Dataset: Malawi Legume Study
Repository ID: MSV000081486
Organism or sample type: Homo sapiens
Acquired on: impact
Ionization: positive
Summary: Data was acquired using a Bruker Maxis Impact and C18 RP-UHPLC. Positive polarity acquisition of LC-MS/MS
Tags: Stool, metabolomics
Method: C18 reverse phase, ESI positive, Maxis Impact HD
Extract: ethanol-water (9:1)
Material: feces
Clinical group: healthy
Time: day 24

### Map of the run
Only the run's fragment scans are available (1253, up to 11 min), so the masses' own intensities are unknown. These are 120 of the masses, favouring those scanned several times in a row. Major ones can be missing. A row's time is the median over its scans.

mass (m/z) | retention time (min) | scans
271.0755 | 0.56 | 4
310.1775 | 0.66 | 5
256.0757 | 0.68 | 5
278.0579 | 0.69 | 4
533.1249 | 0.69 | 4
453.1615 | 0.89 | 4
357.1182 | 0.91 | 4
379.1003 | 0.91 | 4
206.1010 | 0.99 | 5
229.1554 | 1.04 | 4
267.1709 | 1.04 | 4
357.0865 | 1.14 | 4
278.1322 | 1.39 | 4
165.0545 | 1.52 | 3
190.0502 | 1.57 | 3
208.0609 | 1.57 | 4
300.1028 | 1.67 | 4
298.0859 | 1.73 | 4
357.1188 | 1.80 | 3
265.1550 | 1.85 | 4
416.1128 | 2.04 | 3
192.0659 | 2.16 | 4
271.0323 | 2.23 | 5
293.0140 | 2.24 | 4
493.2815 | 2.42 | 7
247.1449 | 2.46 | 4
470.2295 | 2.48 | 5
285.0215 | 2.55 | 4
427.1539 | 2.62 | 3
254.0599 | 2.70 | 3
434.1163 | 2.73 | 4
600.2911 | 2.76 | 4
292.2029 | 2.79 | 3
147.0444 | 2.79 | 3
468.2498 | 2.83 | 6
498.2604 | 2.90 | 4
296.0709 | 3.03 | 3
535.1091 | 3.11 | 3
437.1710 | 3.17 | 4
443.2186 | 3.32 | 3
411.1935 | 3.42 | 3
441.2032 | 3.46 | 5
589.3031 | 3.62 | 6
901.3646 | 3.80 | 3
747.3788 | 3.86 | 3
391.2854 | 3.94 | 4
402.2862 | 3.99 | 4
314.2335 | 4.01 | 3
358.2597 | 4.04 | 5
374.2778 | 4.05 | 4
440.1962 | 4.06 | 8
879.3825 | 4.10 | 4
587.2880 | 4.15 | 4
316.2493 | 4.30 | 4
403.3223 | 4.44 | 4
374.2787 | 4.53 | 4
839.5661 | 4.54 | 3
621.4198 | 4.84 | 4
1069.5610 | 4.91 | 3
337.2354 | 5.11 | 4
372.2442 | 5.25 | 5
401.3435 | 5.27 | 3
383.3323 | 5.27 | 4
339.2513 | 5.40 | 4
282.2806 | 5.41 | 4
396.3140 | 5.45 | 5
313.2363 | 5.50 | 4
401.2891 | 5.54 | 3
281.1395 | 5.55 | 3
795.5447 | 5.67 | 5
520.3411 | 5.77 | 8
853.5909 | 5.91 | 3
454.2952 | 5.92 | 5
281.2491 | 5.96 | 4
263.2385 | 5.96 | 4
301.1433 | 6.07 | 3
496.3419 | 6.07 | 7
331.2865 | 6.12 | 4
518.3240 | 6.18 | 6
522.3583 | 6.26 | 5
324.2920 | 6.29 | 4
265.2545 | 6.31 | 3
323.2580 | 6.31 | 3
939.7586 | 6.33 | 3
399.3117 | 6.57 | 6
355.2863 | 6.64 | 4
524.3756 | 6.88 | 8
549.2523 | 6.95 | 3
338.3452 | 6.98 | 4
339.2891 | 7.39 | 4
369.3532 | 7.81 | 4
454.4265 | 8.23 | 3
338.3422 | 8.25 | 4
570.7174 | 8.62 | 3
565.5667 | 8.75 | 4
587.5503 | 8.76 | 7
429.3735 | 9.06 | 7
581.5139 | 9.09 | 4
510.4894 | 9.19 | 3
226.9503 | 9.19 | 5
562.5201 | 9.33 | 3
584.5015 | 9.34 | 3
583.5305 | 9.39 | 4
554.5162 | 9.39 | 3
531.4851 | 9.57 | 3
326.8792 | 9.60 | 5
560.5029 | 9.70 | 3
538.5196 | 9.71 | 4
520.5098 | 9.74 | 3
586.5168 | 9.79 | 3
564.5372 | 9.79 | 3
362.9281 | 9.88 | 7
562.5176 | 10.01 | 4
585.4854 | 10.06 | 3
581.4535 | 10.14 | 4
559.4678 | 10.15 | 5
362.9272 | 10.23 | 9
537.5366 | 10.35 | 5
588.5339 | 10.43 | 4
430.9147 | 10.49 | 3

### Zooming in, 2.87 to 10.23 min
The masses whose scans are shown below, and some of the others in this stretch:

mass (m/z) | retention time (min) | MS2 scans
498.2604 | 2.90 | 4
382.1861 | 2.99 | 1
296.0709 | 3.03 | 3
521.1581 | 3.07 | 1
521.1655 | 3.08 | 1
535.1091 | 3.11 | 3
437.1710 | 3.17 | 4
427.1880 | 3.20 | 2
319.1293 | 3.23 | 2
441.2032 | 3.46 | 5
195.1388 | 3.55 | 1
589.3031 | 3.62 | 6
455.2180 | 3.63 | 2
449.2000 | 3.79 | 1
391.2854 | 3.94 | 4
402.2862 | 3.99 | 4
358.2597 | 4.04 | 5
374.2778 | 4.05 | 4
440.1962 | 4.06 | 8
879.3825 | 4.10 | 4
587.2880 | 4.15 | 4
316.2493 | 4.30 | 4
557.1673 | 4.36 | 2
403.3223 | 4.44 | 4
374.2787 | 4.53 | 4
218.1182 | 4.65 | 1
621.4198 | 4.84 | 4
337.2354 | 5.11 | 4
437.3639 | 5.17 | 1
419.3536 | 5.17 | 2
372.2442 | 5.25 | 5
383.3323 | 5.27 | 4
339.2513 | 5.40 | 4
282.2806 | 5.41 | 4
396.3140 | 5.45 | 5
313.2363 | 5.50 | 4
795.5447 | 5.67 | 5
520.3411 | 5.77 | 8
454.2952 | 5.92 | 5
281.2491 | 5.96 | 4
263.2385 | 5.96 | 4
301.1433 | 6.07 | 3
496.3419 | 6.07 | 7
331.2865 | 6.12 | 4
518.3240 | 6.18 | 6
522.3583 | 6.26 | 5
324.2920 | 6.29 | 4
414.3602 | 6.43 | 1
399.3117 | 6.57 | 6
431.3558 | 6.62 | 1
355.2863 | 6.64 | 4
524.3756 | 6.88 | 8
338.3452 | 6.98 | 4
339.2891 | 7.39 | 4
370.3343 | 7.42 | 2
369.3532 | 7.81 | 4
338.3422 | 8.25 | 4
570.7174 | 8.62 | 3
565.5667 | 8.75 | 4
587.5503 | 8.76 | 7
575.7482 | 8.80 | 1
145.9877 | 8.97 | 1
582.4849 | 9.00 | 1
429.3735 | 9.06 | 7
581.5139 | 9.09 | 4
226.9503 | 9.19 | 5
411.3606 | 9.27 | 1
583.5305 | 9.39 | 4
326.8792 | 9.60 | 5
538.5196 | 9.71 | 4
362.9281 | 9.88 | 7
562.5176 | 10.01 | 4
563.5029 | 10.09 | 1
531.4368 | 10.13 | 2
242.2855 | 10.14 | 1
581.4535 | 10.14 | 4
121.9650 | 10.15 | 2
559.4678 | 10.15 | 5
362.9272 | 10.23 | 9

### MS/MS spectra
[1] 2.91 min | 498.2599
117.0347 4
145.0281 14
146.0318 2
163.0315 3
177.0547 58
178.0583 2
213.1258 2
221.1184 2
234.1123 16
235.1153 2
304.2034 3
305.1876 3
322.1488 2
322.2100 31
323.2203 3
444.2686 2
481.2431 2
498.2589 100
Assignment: [M+H]+ of C27H35N3O6. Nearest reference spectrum Di-feruloyl-spermidine, COc1cc(C=CC(=O)NCCCCNCCCNC(=O)C=Cc2ccc(O)c(OC)c2)ccc1O; the fit is partial, so an isomer is as likely.
Peaks:
145.0281 C9H5O2+
177.0547 C10H9O3+
234.1123 C13H16NO3+
498.2589 precursor

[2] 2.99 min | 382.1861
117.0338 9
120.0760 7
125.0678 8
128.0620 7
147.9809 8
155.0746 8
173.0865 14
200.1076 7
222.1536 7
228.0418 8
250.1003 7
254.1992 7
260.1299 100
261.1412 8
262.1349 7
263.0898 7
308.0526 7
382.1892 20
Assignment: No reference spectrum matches. No confident formula.

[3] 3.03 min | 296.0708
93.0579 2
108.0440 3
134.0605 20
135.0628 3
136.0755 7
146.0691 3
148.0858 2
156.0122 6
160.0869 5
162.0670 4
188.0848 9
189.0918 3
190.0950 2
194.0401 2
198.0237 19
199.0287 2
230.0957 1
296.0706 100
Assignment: [M+H]+, C12H13N3O4S, CC(=O)Nc1ccc(S(=O)(=O)Nc2cc(C)on2)cc1, Acetyl-sulfamethoxazole [level 2]. Compound class: Benzenoids / Benzene and substituted derivatives.
Peaks:
108.0440 C6H6NO+
134.0605 C8H8NO+ from *c1ccc(NC(C)=O)cc1
136.0755 C8H10NO+ from *c1ccc(NC(C)=O)cc1
148.0858 C8H10N3+
156.0122 C6H6NO2S+
160.0869 C9H10N3+
162.0670 C8H8N3O+
198.0237 C8H8NO3S+ from *S(=O)(=O)c1ccc(NC(C)=O)cc1
230.0957 C12H12N3O2+ loss of H2O2S
296.0706 precursor

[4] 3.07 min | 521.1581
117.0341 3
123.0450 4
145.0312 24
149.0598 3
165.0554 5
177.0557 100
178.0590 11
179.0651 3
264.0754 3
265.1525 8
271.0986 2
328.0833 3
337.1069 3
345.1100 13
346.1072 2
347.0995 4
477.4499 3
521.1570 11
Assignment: Ion C24H29N2O9S+, likely [M+H]+ of C24H28N2O9S; structure open. (p = 0.94).
Structure candidates for C24H28N2O9S [M+H]+, most likely first:
COc1cc(C=CC(=O)NCCCCNC(=O)C=Cc2ccc(OS(=O)(=O)O)c(OC)c2)ccc1O (in silico) 14%
none of these 86%
Peaks:
123.0450 C7H7O2+
145.0312 C6H9O2S+
165.0554 C9H9O3+
177.0557 C10H9O3+
521.1570 precursor

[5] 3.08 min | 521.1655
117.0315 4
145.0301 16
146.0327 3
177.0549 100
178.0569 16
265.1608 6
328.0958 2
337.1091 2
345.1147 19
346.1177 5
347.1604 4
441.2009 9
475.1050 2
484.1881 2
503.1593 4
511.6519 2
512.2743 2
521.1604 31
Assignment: Ion C24H29N2O9S+, likely [M+H]+ of C24H28N2O9S; structure open. (p = 0.95). Class: Cinnamic acids and derivatives.
Structure candidates for C24H28N2O9S [M+H]+, most likely first:
COc1cc(C=CC(=O)NCCCCNC(=O)C=Cc2ccc(OS(=O)(=O)O)c(OC)c2)ccc1O (in silico) 14%
none of these 86%
Peaks:
145.0301 C9H5O2+
177.0549 C10H9O3+
441.2009 C24H29N2O6+ loss of SO3
521.1604 precursor

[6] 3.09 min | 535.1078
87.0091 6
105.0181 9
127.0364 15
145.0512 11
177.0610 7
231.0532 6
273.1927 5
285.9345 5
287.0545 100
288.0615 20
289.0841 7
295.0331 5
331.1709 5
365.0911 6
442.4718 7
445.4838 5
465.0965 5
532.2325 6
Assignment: Ion C24H23O14+, likely [M+H]+ of C24H22O14; structure open. (p = 0.76).
Peaks:
87.0091 C3H3O3+
105.0181 C3H5O4+
145.0512 C6H9O4+
231.0532 C9H11O7+
287.0545 C15H11O6+
289.0841 C19H13O3+
295.0331 C9H11O11+
365.0911 C17H17O9+

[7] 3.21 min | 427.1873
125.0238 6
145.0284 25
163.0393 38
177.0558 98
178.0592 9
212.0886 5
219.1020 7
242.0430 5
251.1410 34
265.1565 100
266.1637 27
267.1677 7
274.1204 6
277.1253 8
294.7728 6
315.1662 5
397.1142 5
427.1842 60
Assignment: Ion C23H27N2O6+, likely [M+H]+ of C23H26N2O6; structure open. (p = 0.94). Class: Phenols.
Structure candidates for C23H26N2O6 [M+H]+, most likely first:
COc1cc(C=CC(=O)NCCCCNC(=O)C=Cc2ccc(O)c(O)c2)ccc1O (in silico) 20%
none of these 80%
Peaks:
125.0238 C6H5O3+
145.0284 C9H5O2+
163.0393 C9H7O3+
177.0558 C10H9O3+
219.1020 C13H15O3+
242.0430 C13H8NO4+
251.1410 C13H19N2O3+
265.1565 C14H21N2O3+
277.1253 C19H17O2+
427.1842 precursor

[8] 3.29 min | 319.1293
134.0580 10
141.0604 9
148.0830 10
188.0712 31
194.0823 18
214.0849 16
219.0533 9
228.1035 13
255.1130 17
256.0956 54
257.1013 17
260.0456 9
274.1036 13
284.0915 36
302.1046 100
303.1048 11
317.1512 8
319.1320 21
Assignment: Composition C16H19N2O5+; not identified further. (p = 0.98).
Peaks:
188.0712 C11H10NO2+
194.0823 C10H12NO3+
228.1035 C14H14NO2+ loss of C2H5NO3
255.1130 C15H15N2O2+ loss of CH2O2 + H2O
256.0956 C15H14NO3+ loss of CH5NO2
284.0915 C16H14NO4+ loss of H2O + NH3
302.1046 C16H16NO5+ loss of NH3
319.1320 precursor

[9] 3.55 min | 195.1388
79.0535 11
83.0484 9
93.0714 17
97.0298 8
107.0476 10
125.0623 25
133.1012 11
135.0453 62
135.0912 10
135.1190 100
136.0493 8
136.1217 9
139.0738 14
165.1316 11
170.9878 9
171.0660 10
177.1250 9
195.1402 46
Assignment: Ion C12H19O2+, likely [M+H]+ of C12H18O2; structure open. (p = 0.85).
Peaks:
79.0535 C6H7+
83.0484 C5H7O+
93.0714 C7H9+
97.0298 C5H5O2+ loss of C7H14
133.1012 C10H13+ loss of C2H6O2
135.1190 C10H15+ loss of C2H4O2
195.1402 precursor

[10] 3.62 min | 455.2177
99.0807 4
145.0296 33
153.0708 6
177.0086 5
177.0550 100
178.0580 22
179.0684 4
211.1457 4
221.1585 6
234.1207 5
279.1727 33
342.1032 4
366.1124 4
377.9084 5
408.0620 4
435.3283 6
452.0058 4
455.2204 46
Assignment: Ion C25H31N2O6+, likely [M+H]+ of C25H30N2O6; structure open. (p = 0.94).
Peaks:
145.0296 C9H5O2+
153.0708 C12H9+
177.0550 C10H9O3+
179.0684 C5H11N2O5+
211.1457 C11H19N2O2+
455.2204 precursor

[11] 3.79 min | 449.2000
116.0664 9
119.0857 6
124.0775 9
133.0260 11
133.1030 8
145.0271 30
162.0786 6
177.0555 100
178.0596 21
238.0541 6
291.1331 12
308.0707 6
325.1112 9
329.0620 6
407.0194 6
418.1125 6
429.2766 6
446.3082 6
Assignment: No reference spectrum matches. No confident formula. Small ions: 124.0775 C7H10NO+.

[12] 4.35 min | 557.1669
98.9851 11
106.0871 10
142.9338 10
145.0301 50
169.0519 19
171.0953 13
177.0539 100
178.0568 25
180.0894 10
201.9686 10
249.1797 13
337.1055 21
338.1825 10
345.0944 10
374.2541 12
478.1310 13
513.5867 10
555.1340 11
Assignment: Ion formula probably C26H30NaO12+. This scan alone may not settle the call. (p = 0.86).
Peaks:
145.0301 C9H5O2+
169.0519 C8H9O4+

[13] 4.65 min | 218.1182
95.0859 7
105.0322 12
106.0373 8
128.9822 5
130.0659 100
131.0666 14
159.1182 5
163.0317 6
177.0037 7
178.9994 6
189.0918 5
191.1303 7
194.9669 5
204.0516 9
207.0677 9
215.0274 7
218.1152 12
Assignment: Ion C13H16NO2+, likely [M+H]+ of C13H15NO2; structure open. (p = 0.70).
Structure candidates for C13H15NO2 [M+H]+, most likely first:
3-hydroxy-5-(1H-indol-3-yl)pentan-2-one, CC(=O)C(O)CCc1c[nH]c2ccccc12 4%
4-hydroxy-1-(1H-indol-3-yl)pentan-3-one, CC(O)C(=O)CCc1c[nH]c2ccccc12 4%
ethyl 3-(1H-indol-3-yl)propanoate, CCOC(=O)CCc1c[nH]c2ccccc12 3%
none of these 89%
Peaks:
95.0859 C7H11+
105.0322 C7H5O+
130.0659 C9H8N+ loss of C4H8O2
159.1182 C12H15+ loss of CHNO2
189.0918 C12H13O2+ loss of CH3N

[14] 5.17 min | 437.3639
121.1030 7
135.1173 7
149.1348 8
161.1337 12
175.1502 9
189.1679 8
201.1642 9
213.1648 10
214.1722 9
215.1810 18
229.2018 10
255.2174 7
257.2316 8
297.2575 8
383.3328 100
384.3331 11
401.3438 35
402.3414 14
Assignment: [M+H]+ of C27H48O4; probably 5beta-cholestane-3alpha,7alpha,12alpha,26-tetrol, CC(CO)CCCC(C)C1CCC2C3C(O)CC4CC(O)CCC4(C)C3CC(O)C12C or a near isomer. (p = 0.89). Class: Steroids and steroid derivatives.
Peaks:
121.1030 C9H13+
135.1173 C10H15+
161.1337 C12H17+
175.1502 C13H19+
201.1642 C15H21+
213.1648 C16H21+
215.1810 C16H23+
383.3328 C27H43O+ loss of 3 H2O
401.3438 C27H45O2+ loss of 2 H2O

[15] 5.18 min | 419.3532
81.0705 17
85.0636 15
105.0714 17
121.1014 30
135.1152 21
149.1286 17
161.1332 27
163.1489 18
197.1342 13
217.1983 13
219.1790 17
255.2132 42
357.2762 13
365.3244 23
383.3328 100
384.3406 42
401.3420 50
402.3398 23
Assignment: Appears at about the same time as scan 14, and the two masses fit one molecule, C27H48O4, as [M+H]+ there and [M+H-H2O]+ here. So this ion is probably C27H47O3+.
Peaks:
81.0705 C6H9+
85.0636 C5H9O+
105.0714 C8H9+
121.1014 C9H13+
161.1332 C12H17+
163.1489 C12H19+
197.1342 C15H17+
357.2762 C24H37O2+
365.3244 C27H41+ loss of 3 H2O
383.3328 C27H43O+ loss of 2 H2O
401.3420 C27H45O2+ loss of H2O

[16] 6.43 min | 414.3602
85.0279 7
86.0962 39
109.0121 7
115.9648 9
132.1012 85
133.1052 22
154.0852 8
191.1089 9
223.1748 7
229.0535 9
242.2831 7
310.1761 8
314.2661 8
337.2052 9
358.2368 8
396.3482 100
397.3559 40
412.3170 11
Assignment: Composition C24H48NO4+; not identified further. (p = 0.95).
Peaks:
85.0279 C4H5O2+
86.0962 C5H12N+
132.1012 C6H14NO2+
154.0852 C8H12NO2+
191.1089 C12H15O2+
242.2831 C16H36N+
396.3482 C24H46NO3+ loss of H2O

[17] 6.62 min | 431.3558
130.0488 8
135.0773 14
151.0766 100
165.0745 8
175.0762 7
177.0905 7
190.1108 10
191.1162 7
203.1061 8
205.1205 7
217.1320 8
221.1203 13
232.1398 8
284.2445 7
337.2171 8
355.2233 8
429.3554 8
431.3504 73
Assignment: Ion formula probably C28H47O3+. This scan alone may not settle the call. (p = 0.88).
Peaks:
151.0766 C9H11O2+
175.0762 C11H11O2+
177.0905 C11H13O2+
203.1061 C13H15O2+
221.1203 C13H17O3+
431.3504 precursor

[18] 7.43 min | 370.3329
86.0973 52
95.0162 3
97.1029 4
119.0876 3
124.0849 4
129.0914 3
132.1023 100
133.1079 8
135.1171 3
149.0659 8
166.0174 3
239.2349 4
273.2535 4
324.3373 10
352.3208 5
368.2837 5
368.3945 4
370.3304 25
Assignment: Ion C22H44NO3+, likely [M+H]+ of C22H43NO3; structure open. (p = 0.93). Class: Carboxylic acids and derivatives.
Peaks:
86.0973 C5H12N+
97.1029 C7H13+
132.1023 C6H14NO2+
352.3208 C22H42NO2+ loss of H2O
370.3304 precursor

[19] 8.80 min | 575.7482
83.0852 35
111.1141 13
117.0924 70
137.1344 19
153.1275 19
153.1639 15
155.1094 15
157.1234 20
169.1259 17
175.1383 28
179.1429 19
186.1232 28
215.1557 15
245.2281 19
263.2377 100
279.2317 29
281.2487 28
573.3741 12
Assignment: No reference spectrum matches. No confident formula. Small ions: 153.1639 C11H21+, 137.1344 C10H17+, 83.0852 C6H11+.

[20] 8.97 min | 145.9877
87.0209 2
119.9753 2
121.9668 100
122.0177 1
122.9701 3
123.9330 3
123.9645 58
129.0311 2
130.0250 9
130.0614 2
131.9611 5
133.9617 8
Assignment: Likely inorganic or metal-containing ion. (p = 0.80)

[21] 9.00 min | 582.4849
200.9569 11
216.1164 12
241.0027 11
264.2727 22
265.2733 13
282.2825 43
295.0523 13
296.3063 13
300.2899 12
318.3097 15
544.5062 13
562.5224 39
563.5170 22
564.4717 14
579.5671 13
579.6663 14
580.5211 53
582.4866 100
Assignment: Ion formula probably C36H65NNaO3+. Another ion of the same compound would help confirm this.

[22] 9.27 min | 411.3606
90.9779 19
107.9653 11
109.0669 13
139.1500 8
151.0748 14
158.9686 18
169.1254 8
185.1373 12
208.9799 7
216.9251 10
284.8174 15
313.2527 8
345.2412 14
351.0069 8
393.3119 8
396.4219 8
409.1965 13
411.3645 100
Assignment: Ion formula probably C29H47O+. This scan alone may not settle the call. Much of the strong signal is not assigned to this ion.

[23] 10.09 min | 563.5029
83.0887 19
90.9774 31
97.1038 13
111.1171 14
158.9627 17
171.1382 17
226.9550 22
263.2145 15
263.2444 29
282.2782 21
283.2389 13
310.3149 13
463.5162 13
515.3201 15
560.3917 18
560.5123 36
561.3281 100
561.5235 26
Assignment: Ion formula probably C36H67O4+. This scan alone may not settle the call. Much of the strong signal is not assigned to this ion.

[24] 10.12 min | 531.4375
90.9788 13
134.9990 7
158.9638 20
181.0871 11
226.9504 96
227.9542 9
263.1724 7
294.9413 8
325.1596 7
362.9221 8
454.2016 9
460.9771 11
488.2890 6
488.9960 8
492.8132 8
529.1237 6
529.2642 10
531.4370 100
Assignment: Ion formula probably C32H60NaO4+. Another ion of the same compound would help confirm this.

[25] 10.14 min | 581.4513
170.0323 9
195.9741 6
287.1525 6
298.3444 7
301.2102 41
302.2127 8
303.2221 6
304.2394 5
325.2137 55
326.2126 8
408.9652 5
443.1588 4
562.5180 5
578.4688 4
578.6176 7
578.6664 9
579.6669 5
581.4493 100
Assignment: Ion formula probably C36H62NaO4+. This scan alone may not settle the call.

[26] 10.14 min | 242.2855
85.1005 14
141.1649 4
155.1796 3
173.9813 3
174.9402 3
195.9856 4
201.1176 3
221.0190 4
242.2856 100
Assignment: Composition C16H36N+; not identified further. (p = 0.99). Class: Organonitrogen compounds.
Peaks:
85.1005 C6H13+
141.1649 C10H21+
155.1796 C11H23+ loss of C5H13N
242.2856 precursor

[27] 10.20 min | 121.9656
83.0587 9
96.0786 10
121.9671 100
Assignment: Likely inorganic or metal-containing ion. This scan alone may not settle the call. (p = 0.72)

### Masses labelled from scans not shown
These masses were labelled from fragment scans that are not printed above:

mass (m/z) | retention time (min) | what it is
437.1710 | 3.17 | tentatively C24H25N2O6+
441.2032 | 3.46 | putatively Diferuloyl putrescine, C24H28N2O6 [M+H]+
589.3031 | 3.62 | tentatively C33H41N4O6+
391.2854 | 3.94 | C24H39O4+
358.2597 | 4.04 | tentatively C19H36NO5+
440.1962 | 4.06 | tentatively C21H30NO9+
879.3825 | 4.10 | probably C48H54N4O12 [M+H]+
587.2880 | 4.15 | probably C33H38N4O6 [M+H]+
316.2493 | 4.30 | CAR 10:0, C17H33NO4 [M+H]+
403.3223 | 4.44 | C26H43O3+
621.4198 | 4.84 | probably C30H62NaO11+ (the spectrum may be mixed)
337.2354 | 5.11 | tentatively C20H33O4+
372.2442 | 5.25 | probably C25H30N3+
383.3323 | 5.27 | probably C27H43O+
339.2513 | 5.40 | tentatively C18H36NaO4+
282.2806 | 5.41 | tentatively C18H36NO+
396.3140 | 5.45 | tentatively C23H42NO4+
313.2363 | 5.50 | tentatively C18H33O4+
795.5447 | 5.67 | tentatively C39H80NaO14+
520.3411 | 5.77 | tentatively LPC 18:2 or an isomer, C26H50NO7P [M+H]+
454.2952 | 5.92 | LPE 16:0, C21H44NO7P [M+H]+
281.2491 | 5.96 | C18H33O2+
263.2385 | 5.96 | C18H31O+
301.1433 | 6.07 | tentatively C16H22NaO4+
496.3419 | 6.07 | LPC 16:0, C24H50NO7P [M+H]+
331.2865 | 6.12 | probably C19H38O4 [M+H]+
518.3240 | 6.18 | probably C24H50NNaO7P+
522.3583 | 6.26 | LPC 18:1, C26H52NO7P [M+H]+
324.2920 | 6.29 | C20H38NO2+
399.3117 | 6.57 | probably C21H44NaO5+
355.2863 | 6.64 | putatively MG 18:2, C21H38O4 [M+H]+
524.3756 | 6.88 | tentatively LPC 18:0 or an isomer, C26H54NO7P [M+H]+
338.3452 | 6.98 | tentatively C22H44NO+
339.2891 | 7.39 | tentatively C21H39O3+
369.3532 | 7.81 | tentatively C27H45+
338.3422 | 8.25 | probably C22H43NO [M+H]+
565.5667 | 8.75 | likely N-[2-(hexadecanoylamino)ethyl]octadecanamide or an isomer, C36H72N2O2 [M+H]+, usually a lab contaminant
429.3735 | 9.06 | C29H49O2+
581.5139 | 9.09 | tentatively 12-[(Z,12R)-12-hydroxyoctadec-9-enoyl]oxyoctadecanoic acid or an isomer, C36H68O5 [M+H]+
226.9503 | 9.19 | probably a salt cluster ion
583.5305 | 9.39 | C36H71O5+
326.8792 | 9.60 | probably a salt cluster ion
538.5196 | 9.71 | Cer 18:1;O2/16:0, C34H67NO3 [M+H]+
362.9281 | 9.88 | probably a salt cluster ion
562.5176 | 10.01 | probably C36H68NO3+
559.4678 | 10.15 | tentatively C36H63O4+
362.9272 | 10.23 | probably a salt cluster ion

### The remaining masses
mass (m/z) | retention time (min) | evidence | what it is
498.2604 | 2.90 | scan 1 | tentatively Di-feruloyl-spermidine or an isomer, C27H35N3O6 [M+H]+
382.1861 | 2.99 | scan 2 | unlabelled
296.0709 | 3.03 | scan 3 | putatively Acetyl-sulfamethoxazole, C12H13N3O4S [M+H]+
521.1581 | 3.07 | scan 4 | probably C24H28N2O9S [M+H]+
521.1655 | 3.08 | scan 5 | probably C24H28N2O9S [M+H]+
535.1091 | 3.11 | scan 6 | probably C24H22O14 [M+H]+
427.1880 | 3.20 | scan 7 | probably C23H26N2O6 [M+H]+
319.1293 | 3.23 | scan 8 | C16H19N2O5+
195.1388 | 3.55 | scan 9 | probably C12H18O2 [M+H]+
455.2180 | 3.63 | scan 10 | probably C25H30N2O6 [M+H]+
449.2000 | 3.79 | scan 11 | unlabelled
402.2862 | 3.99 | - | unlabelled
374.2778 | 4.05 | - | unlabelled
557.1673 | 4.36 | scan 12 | tentatively C26H30NaO12+
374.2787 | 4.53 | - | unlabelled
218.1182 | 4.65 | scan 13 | probably C13H15NO2 [M+H]+
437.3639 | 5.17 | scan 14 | likely 5beta-cholestane-3alpha,7alpha,12alpha,26-tetrol or an isomer, C27H48O4 [M+H]+
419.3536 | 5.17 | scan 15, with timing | probably [M+H-H2O]+ of the molecule that gives 437.3639 (C27H48O4)
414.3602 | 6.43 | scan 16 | C24H48NO4+
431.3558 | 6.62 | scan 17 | tentatively C28H47O3+
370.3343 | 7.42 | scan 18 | probably C22H43NO3 [M+H]+
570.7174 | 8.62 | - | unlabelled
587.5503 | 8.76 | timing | probably [M+Na]+ of the molecule that gives 565.5667 (likely N-[2-(hexadecanoylamino)ethyl]octadecanamide or an isomer), usually a lab contaminant
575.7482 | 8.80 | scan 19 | unlabelled
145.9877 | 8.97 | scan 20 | probably an inorganic or metal-containing ion
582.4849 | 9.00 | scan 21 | tentatively C36H65NNaO3+
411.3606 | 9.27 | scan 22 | tentatively C29H47O+ (the spectrum may be mixed)
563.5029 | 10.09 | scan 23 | tentatively C36H67O4+ (the spectrum may be mixed)
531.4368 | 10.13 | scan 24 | tentatively C32H60NaO4+
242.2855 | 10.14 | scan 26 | C16H36N+
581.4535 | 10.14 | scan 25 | tentatively C36H62NaO4+
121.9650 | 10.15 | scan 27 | probably an inorganic or metal-containing ion

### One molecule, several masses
- At 5.17 min, 2 masses probably come from one molecule, likely 5beta-cholestane-3alpha,7alpha,12alpha,26-tetrol or an isomer (C27H48O4): 437.3639 [M+H]+ and 419.3536 [M+H-H2O]+.
- At 8.75 min, 2 masses probably come from one molecule, likely N-[2-(hexadecanoylamino)ethyl]octadecanamide or an isomer (C36H72N2O2), usually a lab contaminant: 565.5667 [M+H]+ and 587.5503 [M+Na]+.